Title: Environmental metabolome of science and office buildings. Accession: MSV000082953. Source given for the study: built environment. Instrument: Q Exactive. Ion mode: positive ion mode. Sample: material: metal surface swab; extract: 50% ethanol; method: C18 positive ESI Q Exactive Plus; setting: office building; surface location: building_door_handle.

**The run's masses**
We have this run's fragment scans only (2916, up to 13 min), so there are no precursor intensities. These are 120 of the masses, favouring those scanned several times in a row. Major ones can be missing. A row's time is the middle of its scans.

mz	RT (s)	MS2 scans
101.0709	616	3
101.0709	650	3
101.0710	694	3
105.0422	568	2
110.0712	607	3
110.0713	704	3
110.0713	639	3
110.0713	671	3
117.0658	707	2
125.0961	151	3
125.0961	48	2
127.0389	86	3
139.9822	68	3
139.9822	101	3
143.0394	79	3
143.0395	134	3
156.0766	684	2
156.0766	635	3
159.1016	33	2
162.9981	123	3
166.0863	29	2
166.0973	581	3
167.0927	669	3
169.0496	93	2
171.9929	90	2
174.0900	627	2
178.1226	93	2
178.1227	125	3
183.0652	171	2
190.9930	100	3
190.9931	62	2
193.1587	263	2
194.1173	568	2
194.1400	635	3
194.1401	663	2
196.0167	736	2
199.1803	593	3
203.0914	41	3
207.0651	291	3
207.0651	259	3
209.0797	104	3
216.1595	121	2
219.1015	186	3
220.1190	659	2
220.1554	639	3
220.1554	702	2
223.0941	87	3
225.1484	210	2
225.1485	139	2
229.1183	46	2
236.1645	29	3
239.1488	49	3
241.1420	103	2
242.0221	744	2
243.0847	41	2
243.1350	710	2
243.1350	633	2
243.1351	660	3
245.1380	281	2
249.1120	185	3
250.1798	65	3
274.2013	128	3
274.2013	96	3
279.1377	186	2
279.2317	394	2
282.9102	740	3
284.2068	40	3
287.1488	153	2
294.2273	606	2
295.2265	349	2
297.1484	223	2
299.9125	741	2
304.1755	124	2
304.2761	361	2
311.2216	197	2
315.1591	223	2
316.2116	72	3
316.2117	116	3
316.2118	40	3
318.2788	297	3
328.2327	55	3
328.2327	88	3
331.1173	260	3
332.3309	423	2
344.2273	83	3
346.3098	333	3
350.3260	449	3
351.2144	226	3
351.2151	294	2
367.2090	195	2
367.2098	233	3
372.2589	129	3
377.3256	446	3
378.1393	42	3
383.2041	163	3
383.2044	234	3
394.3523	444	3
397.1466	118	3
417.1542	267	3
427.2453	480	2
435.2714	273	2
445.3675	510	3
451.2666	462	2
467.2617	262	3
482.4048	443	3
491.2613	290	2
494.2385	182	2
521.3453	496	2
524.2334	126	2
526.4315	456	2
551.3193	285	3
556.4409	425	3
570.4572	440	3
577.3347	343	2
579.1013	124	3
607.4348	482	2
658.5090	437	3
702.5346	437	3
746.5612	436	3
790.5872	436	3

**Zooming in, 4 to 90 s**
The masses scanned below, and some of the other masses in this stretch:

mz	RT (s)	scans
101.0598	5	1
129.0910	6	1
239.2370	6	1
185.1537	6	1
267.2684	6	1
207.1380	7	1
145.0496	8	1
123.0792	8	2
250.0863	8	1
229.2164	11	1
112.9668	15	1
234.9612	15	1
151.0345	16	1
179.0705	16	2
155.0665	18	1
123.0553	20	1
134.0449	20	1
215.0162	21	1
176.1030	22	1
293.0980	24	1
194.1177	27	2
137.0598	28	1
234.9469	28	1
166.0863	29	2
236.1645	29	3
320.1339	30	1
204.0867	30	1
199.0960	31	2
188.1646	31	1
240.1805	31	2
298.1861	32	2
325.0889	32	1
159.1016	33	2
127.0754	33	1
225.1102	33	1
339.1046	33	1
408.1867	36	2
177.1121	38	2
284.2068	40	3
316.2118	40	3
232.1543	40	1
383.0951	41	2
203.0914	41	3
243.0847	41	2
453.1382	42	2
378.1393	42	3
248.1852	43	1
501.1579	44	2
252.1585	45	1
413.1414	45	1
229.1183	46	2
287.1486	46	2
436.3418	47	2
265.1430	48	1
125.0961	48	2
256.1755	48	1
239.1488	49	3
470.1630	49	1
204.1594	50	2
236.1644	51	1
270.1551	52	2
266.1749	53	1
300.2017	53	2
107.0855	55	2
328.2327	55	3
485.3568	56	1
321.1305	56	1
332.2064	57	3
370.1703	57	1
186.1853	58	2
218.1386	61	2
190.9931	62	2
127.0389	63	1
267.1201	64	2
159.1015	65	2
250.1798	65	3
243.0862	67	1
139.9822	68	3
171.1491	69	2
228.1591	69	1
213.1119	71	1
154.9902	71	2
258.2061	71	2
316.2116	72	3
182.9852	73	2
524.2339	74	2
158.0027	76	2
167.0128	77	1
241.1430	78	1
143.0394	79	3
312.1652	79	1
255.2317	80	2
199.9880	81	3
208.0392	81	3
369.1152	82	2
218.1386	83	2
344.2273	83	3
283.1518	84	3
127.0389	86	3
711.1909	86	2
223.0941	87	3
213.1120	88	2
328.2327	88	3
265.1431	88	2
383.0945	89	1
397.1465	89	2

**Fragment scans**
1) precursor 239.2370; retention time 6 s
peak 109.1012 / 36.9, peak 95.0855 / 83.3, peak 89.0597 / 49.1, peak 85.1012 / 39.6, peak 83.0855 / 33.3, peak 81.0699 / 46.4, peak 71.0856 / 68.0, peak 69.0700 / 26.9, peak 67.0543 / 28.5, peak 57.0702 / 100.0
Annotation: The ion is C16H31O+.

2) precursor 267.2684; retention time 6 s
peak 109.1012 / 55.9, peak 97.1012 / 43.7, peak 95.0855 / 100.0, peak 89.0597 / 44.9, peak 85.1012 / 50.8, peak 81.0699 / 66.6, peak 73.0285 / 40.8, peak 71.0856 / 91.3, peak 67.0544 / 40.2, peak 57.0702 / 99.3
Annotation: The ion is C18H35O+. Class: Fatty Acyls.

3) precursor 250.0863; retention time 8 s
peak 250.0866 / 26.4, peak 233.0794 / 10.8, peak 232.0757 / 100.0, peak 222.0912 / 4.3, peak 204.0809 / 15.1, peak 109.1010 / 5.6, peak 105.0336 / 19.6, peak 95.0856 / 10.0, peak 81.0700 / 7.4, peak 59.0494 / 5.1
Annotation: The ion is C16H12NO2+.

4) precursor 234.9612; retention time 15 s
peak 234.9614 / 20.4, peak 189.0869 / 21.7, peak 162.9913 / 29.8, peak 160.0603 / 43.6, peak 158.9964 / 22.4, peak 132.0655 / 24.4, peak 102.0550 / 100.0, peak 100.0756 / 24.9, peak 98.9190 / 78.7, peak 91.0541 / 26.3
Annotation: Not annotated.

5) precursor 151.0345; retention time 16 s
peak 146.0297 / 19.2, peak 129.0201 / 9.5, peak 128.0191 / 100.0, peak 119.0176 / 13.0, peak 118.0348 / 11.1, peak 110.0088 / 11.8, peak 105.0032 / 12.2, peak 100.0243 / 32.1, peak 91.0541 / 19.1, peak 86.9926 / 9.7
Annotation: Probably not a sample metabolite as such: magnesium adduct ion, MgC5H7N2O2+.

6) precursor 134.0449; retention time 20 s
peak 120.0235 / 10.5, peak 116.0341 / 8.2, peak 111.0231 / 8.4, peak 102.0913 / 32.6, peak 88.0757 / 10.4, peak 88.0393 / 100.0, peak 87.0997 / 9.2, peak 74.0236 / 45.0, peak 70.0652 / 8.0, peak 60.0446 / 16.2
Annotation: Best structure, with high confidence: Aspartic acid, NC(CC(=O)O)C(=O)O (C4H7NO4, [M+H]+). Class: Carboxylic acids and derivatives.
Candidates for C4H7NO4 [M+H]+, with the chance of each:
90% Aspartic acid, NC(CC(=O)O)C(=O)O
10% something else

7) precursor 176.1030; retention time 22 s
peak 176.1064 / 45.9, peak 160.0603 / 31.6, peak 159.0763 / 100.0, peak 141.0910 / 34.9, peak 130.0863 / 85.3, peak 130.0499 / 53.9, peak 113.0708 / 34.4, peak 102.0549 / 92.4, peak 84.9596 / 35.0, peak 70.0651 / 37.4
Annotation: Ion C6H14N3O3+, likely [M+H]+ of C6H13N3O3; structure open.
Candidates for C6H13N3O3 [M+H]+, with the chance of each:
18% Citrulline, NC(=O)NCCCC(N)C(=O)O
82% something else

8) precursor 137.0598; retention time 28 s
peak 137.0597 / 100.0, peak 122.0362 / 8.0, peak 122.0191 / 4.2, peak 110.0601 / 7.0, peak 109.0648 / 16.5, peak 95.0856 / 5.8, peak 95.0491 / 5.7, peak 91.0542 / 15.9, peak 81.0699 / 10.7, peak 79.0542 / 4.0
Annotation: The ion is C8H9O2+. May be an in-source fragment.

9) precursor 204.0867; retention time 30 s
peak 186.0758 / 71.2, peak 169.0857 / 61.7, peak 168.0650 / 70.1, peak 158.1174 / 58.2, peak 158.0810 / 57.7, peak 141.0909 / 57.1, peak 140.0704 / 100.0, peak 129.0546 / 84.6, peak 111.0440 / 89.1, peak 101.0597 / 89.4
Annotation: The ion is C8H14NO5+.

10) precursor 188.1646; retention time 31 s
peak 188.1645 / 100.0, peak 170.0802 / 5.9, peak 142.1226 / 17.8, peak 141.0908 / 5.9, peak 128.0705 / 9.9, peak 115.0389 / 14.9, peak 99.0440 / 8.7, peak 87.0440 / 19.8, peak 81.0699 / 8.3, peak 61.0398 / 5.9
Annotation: The ion is C10H22NO2+.

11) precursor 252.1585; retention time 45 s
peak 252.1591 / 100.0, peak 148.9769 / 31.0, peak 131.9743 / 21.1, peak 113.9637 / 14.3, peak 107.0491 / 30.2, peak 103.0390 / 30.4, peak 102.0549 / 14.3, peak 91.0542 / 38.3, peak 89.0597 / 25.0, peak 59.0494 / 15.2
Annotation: Tentative composition C14H22NO3+. This scan alone may not settle the call.

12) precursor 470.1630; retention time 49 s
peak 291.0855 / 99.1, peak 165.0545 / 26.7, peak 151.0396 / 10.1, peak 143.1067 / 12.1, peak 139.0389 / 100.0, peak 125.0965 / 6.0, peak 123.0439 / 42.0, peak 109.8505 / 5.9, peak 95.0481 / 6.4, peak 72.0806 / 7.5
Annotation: [M+NH4]+ of C21H24O11; a weak lead is Catechin 7-O-glucopyranoside, OCC1OC(Oc2cc(O)c3c(c2)OC(c2ccc(O)c(O)c2)C(O)C3)C(O)C(O)C1O or something close to it. Class: Flavonoids.
Candidates for C21H24O11 [M+NH4]+, with the chance of each:
38% Catechin 7-O-glucopyranoside, OCC1OC(Oc2cc(O)c3c(c2)OC(c2ccc(O)c(O)c2)C(O)C3)C(O)C(O)C1O
11% Catechin 3-O-glucose, OCC1OC(OC2Cc3c(O)cc(O)cc3OC2c2ccc(O)c(O)c2)C(O)C(O)C1O
10% Catechin-5-O-glucoside, OCC1OC(Oc2cc(O)cc3c2CC(O)C(c2ccc(O)c(O)c2)O3)C(O)C(O)C1O
4% Catechin 3'-glucoside, OCC1OC(Oc2cc(C3Oc4cc(O)cc(O)c4CC3O)ccc2O)C(O)C(O)C1O
4% Catechin 4'-O-glucopyranoside, OCC1OC(Oc2ccc(C3Oc4cc(O)cc(O)c4CC3O)cc2O)C(O)C(O)C1O
33% something else

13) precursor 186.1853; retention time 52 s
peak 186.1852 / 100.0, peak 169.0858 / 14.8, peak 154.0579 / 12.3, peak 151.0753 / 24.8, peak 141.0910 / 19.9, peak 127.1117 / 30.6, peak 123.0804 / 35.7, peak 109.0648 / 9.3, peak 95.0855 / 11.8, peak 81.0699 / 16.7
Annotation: Ion C11H24NO+, likely [M]+ of C11H24NO; structure open.

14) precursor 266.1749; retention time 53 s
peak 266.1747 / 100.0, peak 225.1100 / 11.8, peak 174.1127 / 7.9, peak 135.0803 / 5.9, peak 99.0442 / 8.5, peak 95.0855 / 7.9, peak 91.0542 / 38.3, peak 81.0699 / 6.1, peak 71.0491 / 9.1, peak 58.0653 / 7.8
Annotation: The ion is C15H24NO3+.

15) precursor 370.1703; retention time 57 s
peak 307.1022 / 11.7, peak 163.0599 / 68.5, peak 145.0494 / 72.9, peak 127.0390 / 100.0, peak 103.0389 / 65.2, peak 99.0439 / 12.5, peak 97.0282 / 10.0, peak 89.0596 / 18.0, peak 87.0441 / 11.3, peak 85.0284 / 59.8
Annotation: Ion C14H28NO10+, likely [M+NH4]+ of C14H24O10; structure open. Class: Saccharolipids.
Candidates for C14H24O10 [M+NH4]+, with the chance of each:
23% CCOC1OC(COC(=O)CC(C)(O)CC(=O)O)C(O)C(O)C1O
7% CCOC1OC(CO)C(OC(=O)CC(C)(O)CC(=O)O)C(O)C1O
70% something else

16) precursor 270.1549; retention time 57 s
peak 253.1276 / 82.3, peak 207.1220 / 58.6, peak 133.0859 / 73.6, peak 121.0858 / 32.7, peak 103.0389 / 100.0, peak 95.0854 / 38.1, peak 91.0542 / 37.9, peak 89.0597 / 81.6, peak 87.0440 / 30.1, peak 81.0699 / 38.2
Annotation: Tentative composition C10H24NO7+.

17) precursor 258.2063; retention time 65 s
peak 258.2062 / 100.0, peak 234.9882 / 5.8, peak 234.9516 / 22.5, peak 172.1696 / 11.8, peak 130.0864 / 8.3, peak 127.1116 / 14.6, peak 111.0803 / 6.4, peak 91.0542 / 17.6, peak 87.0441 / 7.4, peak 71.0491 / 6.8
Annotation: Tentative composition C14H28NO3+. This spectrum alone may not be enough to confirm it.
Candidates for C14H28NO3 [M]+, with the chance of each:
8% CC(=O)CCCCCCC(=O)OCC[N+](C)(C)C (in silico)
3% C[N+](C)(C)CCOC(=O)CCCCCCCC=O (in silico)
89% something else

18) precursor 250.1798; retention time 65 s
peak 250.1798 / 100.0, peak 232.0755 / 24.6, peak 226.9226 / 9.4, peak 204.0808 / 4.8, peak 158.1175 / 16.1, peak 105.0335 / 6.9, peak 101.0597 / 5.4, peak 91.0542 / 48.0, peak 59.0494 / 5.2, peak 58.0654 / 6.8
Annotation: Ion C15H24NO2+, likely [M]+ of C15H24NO2; structure open.
Candidates for C15H24NO2 [M]+, with the chance of each:
18% C[N+](C)(CCCCCC(=O)O)Cc1ccccc1 (in silico)
82% something else

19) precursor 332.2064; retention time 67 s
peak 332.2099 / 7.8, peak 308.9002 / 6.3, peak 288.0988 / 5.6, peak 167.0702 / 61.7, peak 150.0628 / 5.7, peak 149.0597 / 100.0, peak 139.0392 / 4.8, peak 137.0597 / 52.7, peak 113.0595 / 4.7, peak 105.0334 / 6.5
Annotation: Ion C16H30NO6+, likely [M+NH4]+ of C16H26O6; structure open. This scan alone may not settle the call.

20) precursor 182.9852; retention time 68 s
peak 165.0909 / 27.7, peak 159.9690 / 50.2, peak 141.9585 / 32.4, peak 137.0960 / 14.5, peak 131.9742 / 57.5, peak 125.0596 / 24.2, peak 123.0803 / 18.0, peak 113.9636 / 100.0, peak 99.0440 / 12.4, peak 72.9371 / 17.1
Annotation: Probably not a sample metabolite as such: iron adduct ion, FeC5H7N2O2+. This scan alone may not settle the call.

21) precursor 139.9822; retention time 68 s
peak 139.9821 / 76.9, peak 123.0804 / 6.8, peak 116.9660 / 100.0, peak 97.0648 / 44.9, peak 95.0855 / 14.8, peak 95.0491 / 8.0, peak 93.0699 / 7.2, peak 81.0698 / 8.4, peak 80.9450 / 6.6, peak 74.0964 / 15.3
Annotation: No annotation.

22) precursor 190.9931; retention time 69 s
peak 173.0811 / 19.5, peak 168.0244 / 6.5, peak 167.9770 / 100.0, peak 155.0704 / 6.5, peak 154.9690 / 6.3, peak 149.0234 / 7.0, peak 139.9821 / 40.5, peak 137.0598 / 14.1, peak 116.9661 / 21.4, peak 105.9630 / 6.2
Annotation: Reads as inorganic or metal-containing ion. This scan alone may not settle the call.

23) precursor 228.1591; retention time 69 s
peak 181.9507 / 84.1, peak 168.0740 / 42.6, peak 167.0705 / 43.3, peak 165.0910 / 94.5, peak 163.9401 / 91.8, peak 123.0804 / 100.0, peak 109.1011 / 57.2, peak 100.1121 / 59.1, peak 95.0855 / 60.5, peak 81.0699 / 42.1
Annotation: The ion is C12H22NO3+.

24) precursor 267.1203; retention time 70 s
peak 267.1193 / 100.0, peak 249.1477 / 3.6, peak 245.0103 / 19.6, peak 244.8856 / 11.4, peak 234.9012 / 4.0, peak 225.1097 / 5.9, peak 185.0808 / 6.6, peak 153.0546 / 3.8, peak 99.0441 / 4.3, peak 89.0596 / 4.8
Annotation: Ion C12H20NaO5+, likely [M+Na]+ of C12H20O5; structure open.

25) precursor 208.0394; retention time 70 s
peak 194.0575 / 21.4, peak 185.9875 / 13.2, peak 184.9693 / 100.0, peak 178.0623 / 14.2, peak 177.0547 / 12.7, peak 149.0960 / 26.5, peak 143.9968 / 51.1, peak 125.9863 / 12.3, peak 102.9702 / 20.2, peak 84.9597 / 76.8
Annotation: No confident match or formula.

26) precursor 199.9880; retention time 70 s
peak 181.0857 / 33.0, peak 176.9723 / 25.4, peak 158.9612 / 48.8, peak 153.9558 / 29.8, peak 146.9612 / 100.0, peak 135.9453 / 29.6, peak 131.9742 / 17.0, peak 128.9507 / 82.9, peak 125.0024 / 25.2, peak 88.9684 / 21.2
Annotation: Reads as inorganic or metal-containing ion.

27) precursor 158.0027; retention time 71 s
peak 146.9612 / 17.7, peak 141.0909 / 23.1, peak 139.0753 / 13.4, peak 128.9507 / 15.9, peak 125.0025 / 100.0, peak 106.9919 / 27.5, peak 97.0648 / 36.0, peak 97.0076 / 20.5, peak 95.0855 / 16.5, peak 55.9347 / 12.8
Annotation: No annotation.

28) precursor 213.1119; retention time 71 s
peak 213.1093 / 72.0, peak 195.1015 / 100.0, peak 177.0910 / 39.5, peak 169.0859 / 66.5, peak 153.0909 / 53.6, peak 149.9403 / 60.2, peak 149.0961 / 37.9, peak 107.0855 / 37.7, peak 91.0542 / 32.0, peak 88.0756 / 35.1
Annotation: Losses from the precursor: H2O to 195.1015, 2 H2O to 177.0910, C2H4O2 to 153.0909, CH2O2 + H2O to 149.0961. Low-mass fragments fit 169.0859 C9H13O3+, 153.0909 C9H13O2+, 149.0961 C10H13O+, 107.0855 C8H11+, 88.0756 C4H10NO+.

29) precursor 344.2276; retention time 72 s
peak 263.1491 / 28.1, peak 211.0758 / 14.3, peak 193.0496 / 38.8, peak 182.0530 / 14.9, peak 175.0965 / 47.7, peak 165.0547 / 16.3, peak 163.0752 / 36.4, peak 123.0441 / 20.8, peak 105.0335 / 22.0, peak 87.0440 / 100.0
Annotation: Likely heptaethylene glycol, OCCOCCOCCOCCOCCOCCOCCO (C14H30O8, [M+NH4]+).
Candidates for C14H30O8 [M+NH4]+, with the chance of each:
76% heptaethylene glycol, OCCOCCOCCOCCOCCOCCOCCO
24% something else

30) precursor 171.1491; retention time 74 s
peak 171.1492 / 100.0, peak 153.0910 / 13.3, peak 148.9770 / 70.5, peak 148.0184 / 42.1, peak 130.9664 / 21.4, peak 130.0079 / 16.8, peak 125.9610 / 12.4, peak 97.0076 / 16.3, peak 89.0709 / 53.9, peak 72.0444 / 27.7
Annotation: The ion is C9H19N2O+. This scan alone may not settle the call. Some main peaks are unassigned, so the spectrum may be mixed.

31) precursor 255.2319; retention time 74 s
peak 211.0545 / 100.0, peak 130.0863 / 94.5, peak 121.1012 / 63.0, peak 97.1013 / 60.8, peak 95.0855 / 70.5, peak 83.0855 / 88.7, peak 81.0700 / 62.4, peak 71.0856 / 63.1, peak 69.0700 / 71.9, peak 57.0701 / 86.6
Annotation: The ion is C16H31O2+.

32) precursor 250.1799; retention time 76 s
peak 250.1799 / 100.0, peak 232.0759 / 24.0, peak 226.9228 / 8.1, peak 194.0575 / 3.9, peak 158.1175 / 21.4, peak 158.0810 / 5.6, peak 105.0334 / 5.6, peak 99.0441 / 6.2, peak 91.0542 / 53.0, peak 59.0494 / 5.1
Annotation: Ion C15H24NO2+, likely [M]+ of C15H24NO2; structure open.
Candidates for C15H24NO2 [M]+, with the chance of each:
18% C[N+](C)(CCCCCC(=O)O)Cc1ccccc1 (in silico)
82% something else

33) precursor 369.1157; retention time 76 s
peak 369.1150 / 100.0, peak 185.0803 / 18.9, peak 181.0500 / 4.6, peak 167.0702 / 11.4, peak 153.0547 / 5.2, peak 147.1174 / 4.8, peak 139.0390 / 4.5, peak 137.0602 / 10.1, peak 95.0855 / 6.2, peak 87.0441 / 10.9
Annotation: Tentative composition C15H22NaO9+.

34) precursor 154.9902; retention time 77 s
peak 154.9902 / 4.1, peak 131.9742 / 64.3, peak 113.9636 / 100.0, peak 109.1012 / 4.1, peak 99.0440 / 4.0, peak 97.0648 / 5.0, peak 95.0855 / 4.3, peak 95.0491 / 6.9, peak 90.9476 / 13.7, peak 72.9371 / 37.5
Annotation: Reads as inorganic or metal-containing ion.

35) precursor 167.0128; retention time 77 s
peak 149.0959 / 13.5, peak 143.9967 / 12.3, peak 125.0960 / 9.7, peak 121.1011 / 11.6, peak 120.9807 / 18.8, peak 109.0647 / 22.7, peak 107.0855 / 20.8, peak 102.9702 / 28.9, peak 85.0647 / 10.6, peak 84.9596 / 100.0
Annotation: Reads as inorganic or metal-containing ion. This scan alone may not settle the call.

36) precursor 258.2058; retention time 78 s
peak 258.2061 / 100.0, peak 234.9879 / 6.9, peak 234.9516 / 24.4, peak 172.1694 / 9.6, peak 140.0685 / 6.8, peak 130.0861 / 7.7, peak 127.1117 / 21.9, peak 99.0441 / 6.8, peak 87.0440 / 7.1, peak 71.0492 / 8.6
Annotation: Low-mass fragments fit 172.1694 C10H22NO+, 130.0861 C6H12NO2+, 127.1117 C8H15O+, 87.0440 C4H7O2+, 71.0492 C4H7O+.

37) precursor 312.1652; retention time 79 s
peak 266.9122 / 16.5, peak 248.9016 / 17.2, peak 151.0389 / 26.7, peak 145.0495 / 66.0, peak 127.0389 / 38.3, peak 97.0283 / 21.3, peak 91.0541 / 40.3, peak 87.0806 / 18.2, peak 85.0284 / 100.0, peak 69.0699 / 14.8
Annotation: Ion C12H26NO8+, likely [M+NH4]+ of C12H22O8; structure open.

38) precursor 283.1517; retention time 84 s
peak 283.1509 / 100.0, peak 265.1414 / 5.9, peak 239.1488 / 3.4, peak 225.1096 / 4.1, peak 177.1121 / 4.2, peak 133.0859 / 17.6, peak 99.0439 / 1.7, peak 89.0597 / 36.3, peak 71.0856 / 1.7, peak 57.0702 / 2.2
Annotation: Tentative composition C13H24NaO5+. This spectrum alone may not be enough to confirm it.

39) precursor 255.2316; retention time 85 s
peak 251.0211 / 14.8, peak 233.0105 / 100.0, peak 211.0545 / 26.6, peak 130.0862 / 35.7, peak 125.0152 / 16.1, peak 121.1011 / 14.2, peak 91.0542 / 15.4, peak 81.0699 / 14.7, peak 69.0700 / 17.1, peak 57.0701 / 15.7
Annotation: The ion is C16H31O2+.

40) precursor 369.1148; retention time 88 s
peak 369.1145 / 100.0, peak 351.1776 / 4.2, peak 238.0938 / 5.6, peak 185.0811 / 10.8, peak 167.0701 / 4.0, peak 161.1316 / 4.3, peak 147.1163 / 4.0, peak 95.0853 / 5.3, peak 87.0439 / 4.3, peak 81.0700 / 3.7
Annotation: Tentative composition C15H22NaO9+. This scan alone may not settle the call.

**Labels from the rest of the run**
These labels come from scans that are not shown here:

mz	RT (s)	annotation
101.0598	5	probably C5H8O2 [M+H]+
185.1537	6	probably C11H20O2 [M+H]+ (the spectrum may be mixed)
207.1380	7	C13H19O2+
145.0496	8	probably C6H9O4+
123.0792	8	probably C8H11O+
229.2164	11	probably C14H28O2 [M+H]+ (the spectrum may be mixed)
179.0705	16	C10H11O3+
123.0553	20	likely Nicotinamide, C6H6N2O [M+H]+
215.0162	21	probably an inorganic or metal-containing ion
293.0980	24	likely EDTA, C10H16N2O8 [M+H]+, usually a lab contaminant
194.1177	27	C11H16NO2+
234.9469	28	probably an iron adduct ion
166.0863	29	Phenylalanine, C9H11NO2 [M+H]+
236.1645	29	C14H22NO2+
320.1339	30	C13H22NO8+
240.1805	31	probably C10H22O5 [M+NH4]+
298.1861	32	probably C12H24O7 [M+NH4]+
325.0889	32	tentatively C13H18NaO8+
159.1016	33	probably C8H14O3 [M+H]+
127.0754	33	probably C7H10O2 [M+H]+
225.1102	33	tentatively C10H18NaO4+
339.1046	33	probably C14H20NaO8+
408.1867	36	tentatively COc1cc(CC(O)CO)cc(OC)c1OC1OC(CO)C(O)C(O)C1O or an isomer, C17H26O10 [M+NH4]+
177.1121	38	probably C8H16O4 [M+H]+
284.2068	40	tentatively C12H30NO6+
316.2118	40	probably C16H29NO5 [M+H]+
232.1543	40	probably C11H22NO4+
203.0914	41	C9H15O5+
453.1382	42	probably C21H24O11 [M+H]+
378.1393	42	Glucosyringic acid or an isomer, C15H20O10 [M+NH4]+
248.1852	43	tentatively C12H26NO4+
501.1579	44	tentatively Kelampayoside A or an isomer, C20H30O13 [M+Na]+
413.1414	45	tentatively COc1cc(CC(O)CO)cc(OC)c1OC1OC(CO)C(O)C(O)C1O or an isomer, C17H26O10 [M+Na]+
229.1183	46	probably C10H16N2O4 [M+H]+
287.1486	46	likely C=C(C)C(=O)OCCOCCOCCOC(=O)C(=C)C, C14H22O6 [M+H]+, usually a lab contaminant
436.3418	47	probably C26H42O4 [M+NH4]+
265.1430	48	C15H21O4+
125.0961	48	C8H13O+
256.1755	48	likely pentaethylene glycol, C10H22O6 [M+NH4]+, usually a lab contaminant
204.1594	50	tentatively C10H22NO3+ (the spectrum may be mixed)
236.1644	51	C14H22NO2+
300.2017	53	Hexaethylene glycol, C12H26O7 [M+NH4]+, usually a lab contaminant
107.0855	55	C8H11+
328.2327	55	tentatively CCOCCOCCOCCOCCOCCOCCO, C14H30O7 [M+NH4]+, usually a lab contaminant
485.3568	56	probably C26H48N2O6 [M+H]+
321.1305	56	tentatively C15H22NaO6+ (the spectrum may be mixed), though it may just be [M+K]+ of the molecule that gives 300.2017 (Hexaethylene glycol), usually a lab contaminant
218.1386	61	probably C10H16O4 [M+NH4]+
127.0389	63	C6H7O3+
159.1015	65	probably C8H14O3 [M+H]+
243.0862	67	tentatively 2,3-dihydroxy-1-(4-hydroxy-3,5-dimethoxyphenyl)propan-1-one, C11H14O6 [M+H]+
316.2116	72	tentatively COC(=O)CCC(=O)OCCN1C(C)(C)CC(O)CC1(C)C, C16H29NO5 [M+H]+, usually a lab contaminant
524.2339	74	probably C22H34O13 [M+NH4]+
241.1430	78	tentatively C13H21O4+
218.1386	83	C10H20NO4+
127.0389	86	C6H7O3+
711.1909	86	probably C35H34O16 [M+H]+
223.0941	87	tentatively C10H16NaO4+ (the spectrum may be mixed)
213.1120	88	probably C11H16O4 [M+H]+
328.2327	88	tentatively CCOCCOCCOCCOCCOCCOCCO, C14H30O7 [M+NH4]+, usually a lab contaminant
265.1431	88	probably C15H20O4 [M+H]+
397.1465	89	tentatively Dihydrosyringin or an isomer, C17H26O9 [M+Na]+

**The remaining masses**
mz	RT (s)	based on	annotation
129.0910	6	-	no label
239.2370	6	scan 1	C16H31O+
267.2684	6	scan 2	C18H35O+
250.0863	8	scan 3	C16H12NO2+
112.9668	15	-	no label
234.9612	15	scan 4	no label
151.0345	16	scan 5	probably a magnesium adduct ion
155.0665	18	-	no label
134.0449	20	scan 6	Aspartic acid, C4H7NO4 [M+H]+
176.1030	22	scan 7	probably C6H13N3O3 [M+H]+
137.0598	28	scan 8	C8H9O2+
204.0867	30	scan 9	C8H14NO5+
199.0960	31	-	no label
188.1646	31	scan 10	C10H22NO2+
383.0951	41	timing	probably [M+Na]+ of the molecule that gives 378.1393 (Glucosyringic acid or an isomer)
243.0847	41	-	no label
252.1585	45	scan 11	tentatively C14H22NO3+
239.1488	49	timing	probably [M+H]+ of the molecule that gives 256.1755 (likely pentaethylene glycol), usually a lab contaminant
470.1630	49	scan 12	tentatively Catechin 7-O-glucopyranoside or an isomer, C21H24O11 [M+NH4]+
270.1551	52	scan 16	tentatively C10H24NO7+
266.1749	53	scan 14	C15H24NO3+
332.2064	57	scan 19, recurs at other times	probably C16H26O6 [M+NH4]+ (perhaps background, or a peak's tail)
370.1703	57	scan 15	probably C14H24O10 [M+NH4]+
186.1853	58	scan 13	probably C11H24NO [M]+
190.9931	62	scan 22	probably an inorganic or metal-containing ion
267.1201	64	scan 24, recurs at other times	probably C12H20O5 [M+Na]+ (perhaps background, or a peak's tail)
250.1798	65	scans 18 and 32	probably C15H24NO2 [M]+
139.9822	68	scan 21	no label
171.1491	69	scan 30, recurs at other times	probably C9H19N2O+ (the spectrum may be mixed) (perhaps background, or a peak's tail)
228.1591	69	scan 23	C12H22NO3+
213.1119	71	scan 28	no label
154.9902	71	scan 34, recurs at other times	probably an inorganic or metal-containing ion (perhaps background, or a peak's tail)
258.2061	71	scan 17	tentatively C14H28NO3+
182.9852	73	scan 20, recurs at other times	probably an iron adduct ion (perhaps background, or a peak's tail)
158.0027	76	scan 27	no label
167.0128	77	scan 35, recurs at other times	probably an inorganic or metal-containing ion (perhaps background, or a peak's tail)
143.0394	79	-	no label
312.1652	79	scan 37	probably C12H22O8 [M+NH4]+
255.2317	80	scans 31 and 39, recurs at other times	C16H31O2+ (perhaps background, or a peak's tail)
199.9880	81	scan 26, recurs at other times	probably an inorganic or metal-containing ion (perhaps background, or a peak's tail)
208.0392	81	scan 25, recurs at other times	no label (perhaps background, or a peak's tail)
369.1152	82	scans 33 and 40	tentatively C15H22NaO9+
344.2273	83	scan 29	likely heptaethylene glycol, C14H30O8 [M+NH4]+, usually a lab contaminant
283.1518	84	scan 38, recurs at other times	tentatively C13H24NaO5+ (perhaps background, or a peak's tail)
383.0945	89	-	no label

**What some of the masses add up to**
- At 42 s, 2 masses probably come from one molecule, Glucosyringic acid or an isomer (C15H20O10): 378.1393 [M+NH4]+ and 383.0951 [M+Na]+.
- At 48 s, 2 masses probably come from one molecule, likely pentaethylene glycol (C10H22O6), usually a lab contaminant: 256.1755 [M+NH4]+ and 239.1488 [M+H]+.